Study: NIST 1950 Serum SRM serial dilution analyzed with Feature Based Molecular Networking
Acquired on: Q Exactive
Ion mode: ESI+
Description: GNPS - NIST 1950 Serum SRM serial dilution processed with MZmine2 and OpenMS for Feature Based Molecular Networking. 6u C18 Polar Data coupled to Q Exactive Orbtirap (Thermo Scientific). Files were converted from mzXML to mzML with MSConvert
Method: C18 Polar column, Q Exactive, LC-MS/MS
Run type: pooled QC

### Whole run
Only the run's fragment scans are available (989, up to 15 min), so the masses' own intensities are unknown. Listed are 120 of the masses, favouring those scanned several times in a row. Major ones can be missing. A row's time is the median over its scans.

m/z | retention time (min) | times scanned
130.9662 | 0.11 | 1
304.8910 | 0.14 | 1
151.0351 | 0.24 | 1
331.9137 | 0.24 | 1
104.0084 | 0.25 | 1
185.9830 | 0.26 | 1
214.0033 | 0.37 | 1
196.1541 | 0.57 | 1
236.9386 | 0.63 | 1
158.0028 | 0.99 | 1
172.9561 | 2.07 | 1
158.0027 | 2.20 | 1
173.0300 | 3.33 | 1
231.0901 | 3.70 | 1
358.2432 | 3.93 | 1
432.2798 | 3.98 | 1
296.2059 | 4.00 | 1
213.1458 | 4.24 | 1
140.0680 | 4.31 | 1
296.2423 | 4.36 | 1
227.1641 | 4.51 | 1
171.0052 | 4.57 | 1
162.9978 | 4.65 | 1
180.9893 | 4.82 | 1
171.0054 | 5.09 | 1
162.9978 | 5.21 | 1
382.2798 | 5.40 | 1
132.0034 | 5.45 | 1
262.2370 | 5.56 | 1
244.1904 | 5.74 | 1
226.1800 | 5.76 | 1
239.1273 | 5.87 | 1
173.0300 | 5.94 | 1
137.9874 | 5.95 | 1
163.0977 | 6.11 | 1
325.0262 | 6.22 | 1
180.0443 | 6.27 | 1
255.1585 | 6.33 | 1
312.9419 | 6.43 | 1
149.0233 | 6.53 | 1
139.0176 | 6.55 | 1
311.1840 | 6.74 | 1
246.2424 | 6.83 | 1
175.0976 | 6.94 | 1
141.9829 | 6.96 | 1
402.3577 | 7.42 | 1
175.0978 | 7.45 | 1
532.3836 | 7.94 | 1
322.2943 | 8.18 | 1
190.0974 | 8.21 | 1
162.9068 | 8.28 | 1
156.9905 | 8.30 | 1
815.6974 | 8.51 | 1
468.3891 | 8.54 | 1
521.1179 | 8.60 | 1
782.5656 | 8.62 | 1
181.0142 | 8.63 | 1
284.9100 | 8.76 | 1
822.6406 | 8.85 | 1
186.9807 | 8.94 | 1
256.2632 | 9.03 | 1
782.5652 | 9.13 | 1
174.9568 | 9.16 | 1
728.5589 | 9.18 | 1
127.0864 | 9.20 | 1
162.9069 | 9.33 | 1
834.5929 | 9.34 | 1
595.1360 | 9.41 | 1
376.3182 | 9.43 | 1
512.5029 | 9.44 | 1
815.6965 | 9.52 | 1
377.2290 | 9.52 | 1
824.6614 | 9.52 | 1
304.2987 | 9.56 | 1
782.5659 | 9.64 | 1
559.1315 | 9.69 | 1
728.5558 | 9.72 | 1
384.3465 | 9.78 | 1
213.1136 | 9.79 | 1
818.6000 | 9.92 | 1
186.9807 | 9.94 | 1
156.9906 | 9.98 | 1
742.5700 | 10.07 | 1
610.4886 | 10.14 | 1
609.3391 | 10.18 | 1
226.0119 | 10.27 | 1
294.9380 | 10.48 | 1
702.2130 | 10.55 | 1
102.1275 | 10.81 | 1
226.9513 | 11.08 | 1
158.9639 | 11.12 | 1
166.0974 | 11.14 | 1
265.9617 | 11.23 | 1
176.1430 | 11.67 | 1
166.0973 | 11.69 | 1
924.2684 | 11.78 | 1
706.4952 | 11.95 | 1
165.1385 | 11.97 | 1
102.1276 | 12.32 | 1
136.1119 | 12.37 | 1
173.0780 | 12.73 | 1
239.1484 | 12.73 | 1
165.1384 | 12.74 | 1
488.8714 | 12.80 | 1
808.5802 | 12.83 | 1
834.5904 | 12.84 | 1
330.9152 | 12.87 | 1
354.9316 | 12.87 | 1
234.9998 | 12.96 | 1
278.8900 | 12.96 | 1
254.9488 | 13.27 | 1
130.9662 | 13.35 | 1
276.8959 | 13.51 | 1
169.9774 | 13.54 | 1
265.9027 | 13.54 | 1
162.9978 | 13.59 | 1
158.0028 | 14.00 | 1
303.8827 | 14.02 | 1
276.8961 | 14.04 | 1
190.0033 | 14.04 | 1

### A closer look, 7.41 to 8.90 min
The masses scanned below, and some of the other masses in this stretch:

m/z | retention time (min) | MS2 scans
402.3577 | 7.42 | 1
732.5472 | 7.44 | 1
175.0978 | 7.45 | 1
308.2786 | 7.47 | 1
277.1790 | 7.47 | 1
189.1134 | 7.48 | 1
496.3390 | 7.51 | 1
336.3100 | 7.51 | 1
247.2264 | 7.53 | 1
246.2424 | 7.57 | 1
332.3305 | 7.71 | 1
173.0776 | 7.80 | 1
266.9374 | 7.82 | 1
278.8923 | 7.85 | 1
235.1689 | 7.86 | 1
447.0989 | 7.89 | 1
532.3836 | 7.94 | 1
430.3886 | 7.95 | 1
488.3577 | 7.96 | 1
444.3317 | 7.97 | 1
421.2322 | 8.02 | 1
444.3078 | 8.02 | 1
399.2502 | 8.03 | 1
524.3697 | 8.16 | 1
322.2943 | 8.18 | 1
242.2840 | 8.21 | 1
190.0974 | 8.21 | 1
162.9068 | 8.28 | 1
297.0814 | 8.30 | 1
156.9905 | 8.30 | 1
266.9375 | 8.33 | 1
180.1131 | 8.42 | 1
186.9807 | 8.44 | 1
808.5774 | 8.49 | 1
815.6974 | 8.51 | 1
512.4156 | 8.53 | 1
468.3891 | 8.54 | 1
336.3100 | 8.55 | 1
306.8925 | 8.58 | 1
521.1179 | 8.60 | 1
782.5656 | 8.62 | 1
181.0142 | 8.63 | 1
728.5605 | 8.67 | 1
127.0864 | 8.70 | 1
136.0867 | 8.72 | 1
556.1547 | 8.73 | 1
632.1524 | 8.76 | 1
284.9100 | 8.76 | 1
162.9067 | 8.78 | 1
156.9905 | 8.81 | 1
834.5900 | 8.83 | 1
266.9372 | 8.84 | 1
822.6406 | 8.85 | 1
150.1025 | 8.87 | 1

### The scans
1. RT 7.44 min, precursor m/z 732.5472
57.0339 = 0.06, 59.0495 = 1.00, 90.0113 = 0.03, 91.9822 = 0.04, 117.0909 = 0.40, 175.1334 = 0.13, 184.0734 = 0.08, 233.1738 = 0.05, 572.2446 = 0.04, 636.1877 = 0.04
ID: C36H74O13, seen as [M+NH4]+; assigned to PPG (12), CC(O)COC(C)COC(C)COC(C)COC(C)COC(C)COC(C)COC(C)COC(C)COC(C)COC(C)COC(C)CO. Class: Organooxygen compounds.
Ranked candidates for C36H74O13 [M+NH4]+:
  PPG (12), CC(O)COC(C)COC(C)COC(C)COC(C)COC(C)COC(C)COC(C)COC(C)COC(C)COC(C)COC(C)CO, p=0.94
  none of these, p=0.06
Peaks:
  m/z 57.0339 C3H5O+
  m/z 59.0495 C3H7O+
  m/z 117.0909 C6H13O2+
  m/z 175.1334 C9H19O3+
  m/z 233.1738 C12H25O4+

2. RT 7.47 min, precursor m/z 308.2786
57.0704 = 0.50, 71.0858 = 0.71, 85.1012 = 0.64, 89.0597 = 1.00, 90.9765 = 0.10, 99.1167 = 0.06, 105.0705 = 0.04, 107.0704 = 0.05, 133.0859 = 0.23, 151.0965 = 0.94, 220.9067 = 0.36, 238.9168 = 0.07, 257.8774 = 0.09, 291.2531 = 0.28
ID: Ion C16H38NO4+, likely [M+NH4]+ of C16H34O4; structure open. Class: Organooxygen compounds.
Ranked candidates for C16H34O4 [M+NH4]+:
  2-[2-(2-decoxyethoxy)ethoxy]ethanol, CCCCCCCCCCOCCOCCOCCO, p=0.49
  2-[2-[2-(8-methylnonoxy)ethoxy]ethoxy]ethanol, CC(C)CCCCCCCOCCOCCOCCO, p=0.14
  2-[2-[2-(3-methylnonoxy)ethoxy]ethoxy]ethanol, CCCCCCC(C)CCOCCOCCOCCO, p=0.06
  2-[2-[2-(7-methylnonoxy)ethoxy]ethoxy]ethanol, CCC(C)CCCCCCOCCOCCOCCO, p=0.04
  none of these, p=0.27
Peaks:
  m/z 57.0704 C4H9+
  m/z 71.0858 C5H11+
  m/z 85.1012 C6H13+
  m/z 99.1167 C7H15+
  m/z 107.0704 C4H11O3+
  m/z 151.0965 C6H15O4+
  m/z 291.2531 C16H35O4+ loss of NH3

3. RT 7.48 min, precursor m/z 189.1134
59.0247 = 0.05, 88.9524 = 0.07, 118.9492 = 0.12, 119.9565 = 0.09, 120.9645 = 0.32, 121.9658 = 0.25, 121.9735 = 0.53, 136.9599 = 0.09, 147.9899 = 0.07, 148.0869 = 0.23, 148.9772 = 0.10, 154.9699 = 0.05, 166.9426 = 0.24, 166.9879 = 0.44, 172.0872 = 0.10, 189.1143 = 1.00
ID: Likely inorganic or metal-containing ion.

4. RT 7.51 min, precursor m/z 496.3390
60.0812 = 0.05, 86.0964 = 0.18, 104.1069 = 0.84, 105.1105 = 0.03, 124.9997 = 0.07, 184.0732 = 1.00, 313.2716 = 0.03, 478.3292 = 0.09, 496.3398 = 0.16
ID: Lipid: LPC 16:0 (C24H50NO7P, [M+H]+). The spectrum gives chain length, not branching or attachment site.
Peaks:
  m/z 60.0812 C3H10N+
  m/z 86.0964 C5H12N+
  m/z 104.1069 C5H14NO+
  m/z 124.9997 C2H6O4P+
  m/z 184.0732 C5H15NO4P+
  m/z 478.3292 C24H49NO6P+ loss of H2O
  m/z 496.3398 precursor

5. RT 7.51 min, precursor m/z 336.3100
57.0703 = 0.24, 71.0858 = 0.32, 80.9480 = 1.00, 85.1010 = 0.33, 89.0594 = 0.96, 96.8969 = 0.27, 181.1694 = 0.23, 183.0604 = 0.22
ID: Best ion formula, uncertain: C18H42NO4+. Class: Organooxygen compounds.
Peaks:
  m/z 57.0703 C4H9+
  m/z 71.0858 C5H11+
  m/z 85.1010 C6H13+

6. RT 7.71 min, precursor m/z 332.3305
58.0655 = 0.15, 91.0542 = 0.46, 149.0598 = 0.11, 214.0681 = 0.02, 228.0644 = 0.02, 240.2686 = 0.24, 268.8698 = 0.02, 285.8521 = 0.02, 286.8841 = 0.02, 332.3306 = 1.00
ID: [M]+ of C23H42N: Benzyl-dimethyl-tetradecylammonium, CCCCCCCCCCCCCC[N+](C)(C)Cc1ccccc1, or an isomer much like it. Class: Benzene and substituted derivatives.
Peaks:
  m/z 58.0655 C3H8N+
  m/z 91.0542 C7H7+
  m/z 240.2686 C16H34N+ loss of C7H8
  m/z 332.3306 precursor

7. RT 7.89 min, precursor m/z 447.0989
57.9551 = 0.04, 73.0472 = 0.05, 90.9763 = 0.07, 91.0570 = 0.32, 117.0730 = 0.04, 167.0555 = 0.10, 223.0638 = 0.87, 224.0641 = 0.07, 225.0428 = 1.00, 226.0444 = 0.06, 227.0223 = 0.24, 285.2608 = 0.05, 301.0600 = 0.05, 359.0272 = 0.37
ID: Likely siloxane background ion.

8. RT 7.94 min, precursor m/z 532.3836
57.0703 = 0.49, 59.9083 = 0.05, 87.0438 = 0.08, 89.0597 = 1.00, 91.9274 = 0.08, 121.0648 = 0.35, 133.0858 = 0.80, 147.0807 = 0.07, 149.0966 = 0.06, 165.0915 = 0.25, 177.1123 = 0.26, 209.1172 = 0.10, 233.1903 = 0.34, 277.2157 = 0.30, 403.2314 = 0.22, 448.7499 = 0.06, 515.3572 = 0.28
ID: [M+NH4]+ of C28H50O8, probably CC(C)(C)CC(C)(C)c1ccc(OCCOCCOCCOCCOCCOCCOCCO)cc1. Class: Benzene and substituted derivatives.
Ranked candidates for C28H50O8 [M+NH4]+:
  CC(C)(C)CC(C)(C)c1ccc(OCCOCCOCCOCCOCCOCCOCCO)cc1, p=0.77
  none of these, p=0.23
Peaks:
  m/z 57.0703 C4H9+ (piece *C(C)(C)C)
  m/z 87.0438 C4H7O2+
  m/z 121.0648 C8H9O+
  m/z 147.0807 C10H11O+
  m/z 149.0966 C10H13O+
  m/z 165.0915 C10H13O2+
  m/z 209.1172 C12H17O3+
  m/z 233.1903 C16H25O+ (piece *CCOc1ccc(C(C)(C)CC(C)(C)C)cc1)
  m/z 277.2157 C18H29O2+ (piece *CCOCCOc1ccc(C(C)(C)CC(C)(C)C)cc1)
  m/z 403.2314 C20H35O8+ (piece *c1ccc(OCCOCCOCCOCCOCCOCCOCCO)cc1)
  m/z 515.3572 C28H51O8+ loss of NH3

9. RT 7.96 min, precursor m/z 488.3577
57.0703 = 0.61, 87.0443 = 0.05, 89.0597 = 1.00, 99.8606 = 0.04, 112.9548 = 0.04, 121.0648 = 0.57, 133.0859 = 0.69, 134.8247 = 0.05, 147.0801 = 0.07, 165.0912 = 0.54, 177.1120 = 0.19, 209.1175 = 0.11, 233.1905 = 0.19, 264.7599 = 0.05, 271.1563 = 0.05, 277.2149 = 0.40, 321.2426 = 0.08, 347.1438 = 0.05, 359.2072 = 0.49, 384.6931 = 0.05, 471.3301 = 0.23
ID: [M+NH4]+ of C26H46O7, probably CC(C)(C)CC(C)(C)c1ccc(OCCOCCOCCOCCOCCOCCO)cc1.
Ranked candidates for C26H46O7 [M+NH4]+:
  CC(C)(C)CC(C)(C)c1ccc(OCCOCCOCCOCCOCCOCCO)cc1, p=0.78
  none of these, p=0.22
Peaks:
  m/z 57.0703 C4H9+ (piece *C(C)(C)C)
  m/z 87.0443 C4H7O2+
  m/z 121.0648 C8H9O+
  m/z 147.0801 C10H11O+
  m/z 165.0912 C10H13O2+
  m/z 209.1175 C12H17O3+
  m/z 233.1905 C16H25O+ (piece *CCOc1ccc(C(C)(C)CC(C)(C)C)cc1)
  m/z 271.1563 C14H23O5+
  m/z 359.2072 C18H31O7+ (piece *c1ccc(OCCOCCOCCOCCOCCOCCO)cc1)
  m/z 471.3301 C26H47O7+ loss of NH3

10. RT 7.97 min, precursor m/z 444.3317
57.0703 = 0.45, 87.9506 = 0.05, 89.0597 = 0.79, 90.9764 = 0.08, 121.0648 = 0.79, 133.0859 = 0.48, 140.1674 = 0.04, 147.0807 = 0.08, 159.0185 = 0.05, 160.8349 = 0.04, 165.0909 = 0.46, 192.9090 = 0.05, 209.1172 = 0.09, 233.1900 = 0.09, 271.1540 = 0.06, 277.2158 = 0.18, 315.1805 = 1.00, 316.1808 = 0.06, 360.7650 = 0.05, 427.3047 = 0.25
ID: [M+NH4]+ of C24H42O6, probably CC(C)(C)CC(C)(C)c1ccc(OCCOCCOCCOCCOCCO)cc1. Class: Benzene and substituted derivatives.
Ranked candidates for C24H42O6 [M+NH4]+:
  CC(C)(C)CC(C)(C)c1ccc(OCCOCCOCCOCCOCCO)cc1, p=0.76
  none of these, p=0.24
Peaks:
  m/z 57.0703 C4H9+ (piece *C(C)(C)C)
  m/z 121.0648 C8H9O+
  m/z 147.0807 C10H11O+
  m/z 165.0909 C10H13O2+
  m/z 209.1172 C12H17O3+
  m/z 233.1900 C16H25O+ (piece *CCOc1ccc(C(C)(C)CC(C)(C)C)cc1)
  m/z 271.1540 C14H23O5+
  m/z 315.1805 C16H27O6+ (piece *c1ccc(OCCOCCOCCOCCOCCO)cc1)
  m/z 427.3047 C24H43O6+ loss of NH3

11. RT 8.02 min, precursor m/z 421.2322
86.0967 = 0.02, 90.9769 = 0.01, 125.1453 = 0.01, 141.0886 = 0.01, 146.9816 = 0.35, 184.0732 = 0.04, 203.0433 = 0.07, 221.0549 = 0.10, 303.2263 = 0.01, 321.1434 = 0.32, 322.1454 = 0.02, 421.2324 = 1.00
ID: Ion C18H39NaO7P+, likely [M+Na]+ of C18H39O7P; structure open. Class: Organic phosphoric acids and derivatives.
Ranked candidates for C18H39O7P [M+Na]+:
  Tri(butoxyethyl)phosphate, CCCCOCCOP(=O)(OCCOCCCC)OCCOCCCC, p=0.17
  none of these, p=0.83
Peaks:
  m/z 146.9816 C2H5NaO4P+
  m/z 203.0433 C6H13NaO4P+
  m/z 221.0549 C6H15NaO5P+
  m/z 321.1434 C12H27NaO6P+
  m/z 421.2324 precursor

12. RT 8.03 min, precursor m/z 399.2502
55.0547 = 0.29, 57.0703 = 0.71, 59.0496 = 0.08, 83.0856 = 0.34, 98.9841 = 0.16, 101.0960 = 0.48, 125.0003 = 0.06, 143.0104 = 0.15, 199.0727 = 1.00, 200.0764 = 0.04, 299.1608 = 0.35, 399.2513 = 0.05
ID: Appears at about the same time as scan 11, and together they fit one molecule, C18H39O7P, as [M+Na]+ there and [M+H]+ here. That would make the ion C18H40O7P+.
Peaks:
  m/z 55.0547 C4H7+
  m/z 57.0703 C4H9+
  m/z 59.0496 C3H7O+
  m/z 83.0856 C6H11+
  m/z 98.9841 H4O4P+
  m/z 101.0960 C6H13O+
  m/z 125.0003 C2H6O4P+
  m/z 143.0104 C2H8O5P+
  m/z 199.0727 C6H16O5P+
  m/z 299.1608 C12H28O6P+
  m/z 399.2513 precursor

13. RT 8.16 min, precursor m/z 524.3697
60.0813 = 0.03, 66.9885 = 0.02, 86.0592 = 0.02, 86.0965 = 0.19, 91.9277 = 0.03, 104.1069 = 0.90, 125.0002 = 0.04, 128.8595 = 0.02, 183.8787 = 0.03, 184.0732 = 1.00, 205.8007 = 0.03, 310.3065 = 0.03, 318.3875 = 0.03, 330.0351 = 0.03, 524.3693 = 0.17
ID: Fragments are those of a lysophosphatidylcholine. Mass fits LPC 18:0, C26H54NO7P, as [M+H]+.
Peaks:
  m/z 86.0965 C5H12N+
  m/z 104.1069 C5H14NO+
  m/z 184.0732 C5H15NO4P+
  m/z 524.3693 precursor

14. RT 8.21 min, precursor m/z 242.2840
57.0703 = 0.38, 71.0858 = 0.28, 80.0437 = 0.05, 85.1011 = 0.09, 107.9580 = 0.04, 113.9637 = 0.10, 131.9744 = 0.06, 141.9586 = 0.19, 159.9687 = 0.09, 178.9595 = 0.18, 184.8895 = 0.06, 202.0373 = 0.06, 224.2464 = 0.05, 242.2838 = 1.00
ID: Composition C16H36N+; not identified further.

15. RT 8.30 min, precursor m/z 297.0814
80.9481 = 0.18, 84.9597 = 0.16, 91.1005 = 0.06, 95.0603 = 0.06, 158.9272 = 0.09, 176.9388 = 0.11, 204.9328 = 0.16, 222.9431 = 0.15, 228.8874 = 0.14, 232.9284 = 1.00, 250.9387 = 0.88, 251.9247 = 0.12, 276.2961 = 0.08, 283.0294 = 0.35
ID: Likely iron adduct ion: FeC10H25O4S+.

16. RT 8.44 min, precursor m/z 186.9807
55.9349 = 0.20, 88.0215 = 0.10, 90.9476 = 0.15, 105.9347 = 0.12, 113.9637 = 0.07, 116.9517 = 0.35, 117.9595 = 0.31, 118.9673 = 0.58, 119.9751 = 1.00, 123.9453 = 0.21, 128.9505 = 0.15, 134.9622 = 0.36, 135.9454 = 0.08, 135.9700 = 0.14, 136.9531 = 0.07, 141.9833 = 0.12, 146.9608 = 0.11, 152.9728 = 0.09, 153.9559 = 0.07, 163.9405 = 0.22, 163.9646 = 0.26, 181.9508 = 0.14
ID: Likely inorganic or metal-containing ion.

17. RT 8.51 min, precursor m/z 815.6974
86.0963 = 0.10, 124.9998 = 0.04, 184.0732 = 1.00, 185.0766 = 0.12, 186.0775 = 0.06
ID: Lipid: SM 42:1;O2 (C47H95N2O6P, [M+H]+). Sum composition; the individual chains are not resolved.
Peaks:
  m/z 86.0963 C5H12N+
  m/z 124.9998 C2H6O4P+
  m/z 184.0732 C5H15NO4P+

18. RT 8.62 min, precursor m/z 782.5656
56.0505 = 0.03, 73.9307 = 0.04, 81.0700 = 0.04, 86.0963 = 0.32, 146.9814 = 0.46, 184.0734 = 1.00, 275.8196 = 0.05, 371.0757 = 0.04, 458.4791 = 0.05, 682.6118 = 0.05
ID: Composition C42H82NNaO8P+; not identified further. Class: Glycerophospholipids.
Peaks:
  m/z 81.0700 C6H9+
  m/z 86.0963 C5H12N+
  m/z 146.9814 C2H5NaO4P+

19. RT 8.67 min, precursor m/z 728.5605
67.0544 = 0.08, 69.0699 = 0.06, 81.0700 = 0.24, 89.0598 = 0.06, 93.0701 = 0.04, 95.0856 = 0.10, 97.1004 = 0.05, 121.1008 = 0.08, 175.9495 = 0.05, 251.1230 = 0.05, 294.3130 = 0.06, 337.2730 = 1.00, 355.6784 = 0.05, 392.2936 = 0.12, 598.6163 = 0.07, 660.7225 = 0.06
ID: Composition C41H79NO7P+; not identified further. Class: Glycerophospholipids.
Peaks:
  m/z 67.0544 C5H7+
  m/z 69.0699 C5H9+
  m/z 81.0700 C6H9+
  m/z 93.0701 C7H9+
  m/z 95.0856 C7H11+
  m/z 97.1004 C7H13+
  m/z 121.1008 C9H13+
  m/z 294.3130 C20H40N+
  m/z 337.2730 C21H37O3+

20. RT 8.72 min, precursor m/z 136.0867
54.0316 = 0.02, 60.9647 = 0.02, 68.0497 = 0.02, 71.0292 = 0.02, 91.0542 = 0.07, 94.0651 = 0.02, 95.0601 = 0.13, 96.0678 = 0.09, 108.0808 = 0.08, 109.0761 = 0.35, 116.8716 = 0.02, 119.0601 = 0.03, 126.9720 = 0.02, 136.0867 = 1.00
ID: Composition C7H10N3+; not identified further.
Peaks:
  m/z 68.0497 C4H6N+ loss of C3H4N2
  m/z 94.0651 C6H8N+ loss of CH2N2
  m/z 95.0601 C5H7N2+ loss of C2H3N
  m/z 109.0761 C6H9N2+ loss of HCN
  m/z 119.0601 C7H7N2+ loss of NH3
  m/z 136.0867 precursor

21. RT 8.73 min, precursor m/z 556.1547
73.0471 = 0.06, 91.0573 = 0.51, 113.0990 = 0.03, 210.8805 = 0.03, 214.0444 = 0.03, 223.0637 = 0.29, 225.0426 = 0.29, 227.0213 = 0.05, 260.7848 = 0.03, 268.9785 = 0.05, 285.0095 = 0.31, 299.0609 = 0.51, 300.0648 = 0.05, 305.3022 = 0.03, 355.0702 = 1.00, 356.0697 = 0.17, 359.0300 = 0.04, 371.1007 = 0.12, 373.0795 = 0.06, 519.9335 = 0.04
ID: Likely siloxane background ion.

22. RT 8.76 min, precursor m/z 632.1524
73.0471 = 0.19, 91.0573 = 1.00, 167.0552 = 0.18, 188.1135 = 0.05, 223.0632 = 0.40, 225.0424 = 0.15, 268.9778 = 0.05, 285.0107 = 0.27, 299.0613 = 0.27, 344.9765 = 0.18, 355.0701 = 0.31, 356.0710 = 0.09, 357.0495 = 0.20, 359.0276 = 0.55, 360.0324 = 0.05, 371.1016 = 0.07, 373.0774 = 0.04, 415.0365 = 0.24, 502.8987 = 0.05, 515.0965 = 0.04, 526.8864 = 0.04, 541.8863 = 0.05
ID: Likely siloxane background ion.

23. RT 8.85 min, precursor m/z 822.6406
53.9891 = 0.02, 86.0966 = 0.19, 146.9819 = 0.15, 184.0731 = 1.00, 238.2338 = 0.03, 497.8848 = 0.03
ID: Ion C48H89NO7P+, likely [M+H]+ of C48H88NO7P; structure open.
Peaks:
  m/z 86.0966 C5H12N+
  m/z 184.0731 C5H15NO4P+

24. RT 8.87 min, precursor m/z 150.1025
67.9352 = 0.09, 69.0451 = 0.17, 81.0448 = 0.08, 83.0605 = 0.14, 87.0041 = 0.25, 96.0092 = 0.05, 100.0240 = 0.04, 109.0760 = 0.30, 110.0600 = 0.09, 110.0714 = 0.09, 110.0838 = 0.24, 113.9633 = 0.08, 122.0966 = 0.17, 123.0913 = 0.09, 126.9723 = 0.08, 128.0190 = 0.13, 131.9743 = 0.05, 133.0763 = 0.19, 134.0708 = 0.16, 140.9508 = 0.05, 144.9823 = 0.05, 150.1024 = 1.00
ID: Composition C8H12N3+; not identified further.
Peaks:
  m/z 69.0451 C3H5N2+ loss of C5H7N
  m/z 81.0448 C4H5N2+ loss of C4H7N
  m/z 83.0605 C4H7N2+ loss of C4H5N
  m/z 109.0760 C6H9N2+ loss of C2H3N
  m/z 110.0714 C5H8N3+ loss of C3H4
  m/z 123.0913 C7H11N2+ loss of HCN
  m/z 133.0763 C8H9N2+ loss of NH3
  m/z 134.0708 C7H8N3+ loss of CH4
  m/z 150.1024 precursor

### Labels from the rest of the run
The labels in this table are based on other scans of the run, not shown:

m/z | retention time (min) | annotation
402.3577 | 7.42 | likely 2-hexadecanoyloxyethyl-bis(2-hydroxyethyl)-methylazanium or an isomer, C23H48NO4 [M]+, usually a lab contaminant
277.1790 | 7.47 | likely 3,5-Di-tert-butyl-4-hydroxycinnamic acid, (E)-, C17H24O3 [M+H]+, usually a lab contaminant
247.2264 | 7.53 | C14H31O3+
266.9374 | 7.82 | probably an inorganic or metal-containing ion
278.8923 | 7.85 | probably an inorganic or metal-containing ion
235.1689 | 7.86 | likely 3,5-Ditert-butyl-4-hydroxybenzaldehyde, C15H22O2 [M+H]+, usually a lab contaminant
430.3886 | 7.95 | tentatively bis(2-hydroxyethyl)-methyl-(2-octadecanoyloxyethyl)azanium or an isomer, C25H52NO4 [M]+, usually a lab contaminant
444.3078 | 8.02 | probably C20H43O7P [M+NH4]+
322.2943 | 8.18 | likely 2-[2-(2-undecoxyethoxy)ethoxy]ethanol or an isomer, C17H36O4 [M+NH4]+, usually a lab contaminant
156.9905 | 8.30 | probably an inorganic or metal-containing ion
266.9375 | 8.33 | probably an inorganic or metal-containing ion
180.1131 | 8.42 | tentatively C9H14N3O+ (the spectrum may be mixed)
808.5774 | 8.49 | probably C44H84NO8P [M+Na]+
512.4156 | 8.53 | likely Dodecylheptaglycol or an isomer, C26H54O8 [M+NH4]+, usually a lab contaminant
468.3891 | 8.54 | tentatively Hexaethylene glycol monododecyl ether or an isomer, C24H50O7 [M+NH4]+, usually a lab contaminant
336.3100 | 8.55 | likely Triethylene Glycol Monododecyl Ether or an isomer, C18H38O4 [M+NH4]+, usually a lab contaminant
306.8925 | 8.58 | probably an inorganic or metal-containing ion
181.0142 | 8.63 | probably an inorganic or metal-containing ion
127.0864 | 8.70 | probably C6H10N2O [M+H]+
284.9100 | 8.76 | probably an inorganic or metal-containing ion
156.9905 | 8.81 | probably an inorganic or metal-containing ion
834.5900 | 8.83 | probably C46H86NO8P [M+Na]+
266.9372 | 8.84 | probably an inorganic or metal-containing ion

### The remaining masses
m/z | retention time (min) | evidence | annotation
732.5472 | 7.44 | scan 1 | PPG (12), C36H74O13 [M+NH4]+, usually a lab contaminant
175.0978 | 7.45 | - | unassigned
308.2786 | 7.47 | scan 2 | probably C16H34O4 [M+NH4]+
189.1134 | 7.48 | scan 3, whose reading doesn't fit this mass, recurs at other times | unassigned (perhaps background, or a peak's tail)
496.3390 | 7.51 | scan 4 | LPC 16:0, C24H50NO7P [M+H]+
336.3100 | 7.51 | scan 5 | tentatively C18H42NO4+
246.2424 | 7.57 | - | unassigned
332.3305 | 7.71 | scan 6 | Benzyl-dimethyl-tetradecylammonium or an isomer, C23H42N [M]+, usually a lab contaminant
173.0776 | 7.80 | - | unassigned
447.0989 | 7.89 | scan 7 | probably a siloxane background ion
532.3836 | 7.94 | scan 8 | likely CC(C)(C)CC(C)(C)c1ccc(OCCOCCOCCOCCOCCOCCOCCO)cc1, C28H50O8 [M+NH4]+, usually a lab contaminant
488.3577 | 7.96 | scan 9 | likely CC(C)(C)CC(C)(C)c1ccc(OCCOCCOCCOCCOCCOCCO)cc1, C26H46O7 [M+NH4]+, usually a lab contaminant
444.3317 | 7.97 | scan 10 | likely CC(C)(C)CC(C)(C)c1ccc(OCCOCCOCCOCCOCCO)cc1, C24H42O6 [M+NH4]+, usually a lab contaminant
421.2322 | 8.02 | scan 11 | probably C18H39O7P [M+Na]+
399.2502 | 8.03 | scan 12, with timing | probably [M+H]+ of the molecule that gives 421.2322 (C18H39O7P)
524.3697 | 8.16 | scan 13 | LPC 18:0, C26H54NO7P [M+H]+
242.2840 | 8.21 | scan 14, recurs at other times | probably C16H36N+ (perhaps background, or a peak's tail)
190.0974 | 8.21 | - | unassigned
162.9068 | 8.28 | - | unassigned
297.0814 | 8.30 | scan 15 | probably an iron adduct ion
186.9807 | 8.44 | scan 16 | probably an inorganic or metal-containing ion
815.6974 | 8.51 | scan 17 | SM 42:1;O2, C47H95N2O6P [M+H]+
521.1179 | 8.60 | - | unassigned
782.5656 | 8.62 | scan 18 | C42H82NNaO8P+
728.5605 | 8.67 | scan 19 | C41H79NO7P+
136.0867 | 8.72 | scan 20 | C7H10N3+
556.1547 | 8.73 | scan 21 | probably a siloxane background ion
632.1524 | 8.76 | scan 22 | probably a siloxane background ion
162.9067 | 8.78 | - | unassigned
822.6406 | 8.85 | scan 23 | probably C48H88NO7P [M+H]+
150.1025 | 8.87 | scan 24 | C8H12N3+

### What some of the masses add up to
- At 8.02 min, 2 masses probably come from one molecule, C18H39O7P: 421.2322 [M+Na]+ and 399.2502 [M+H]+.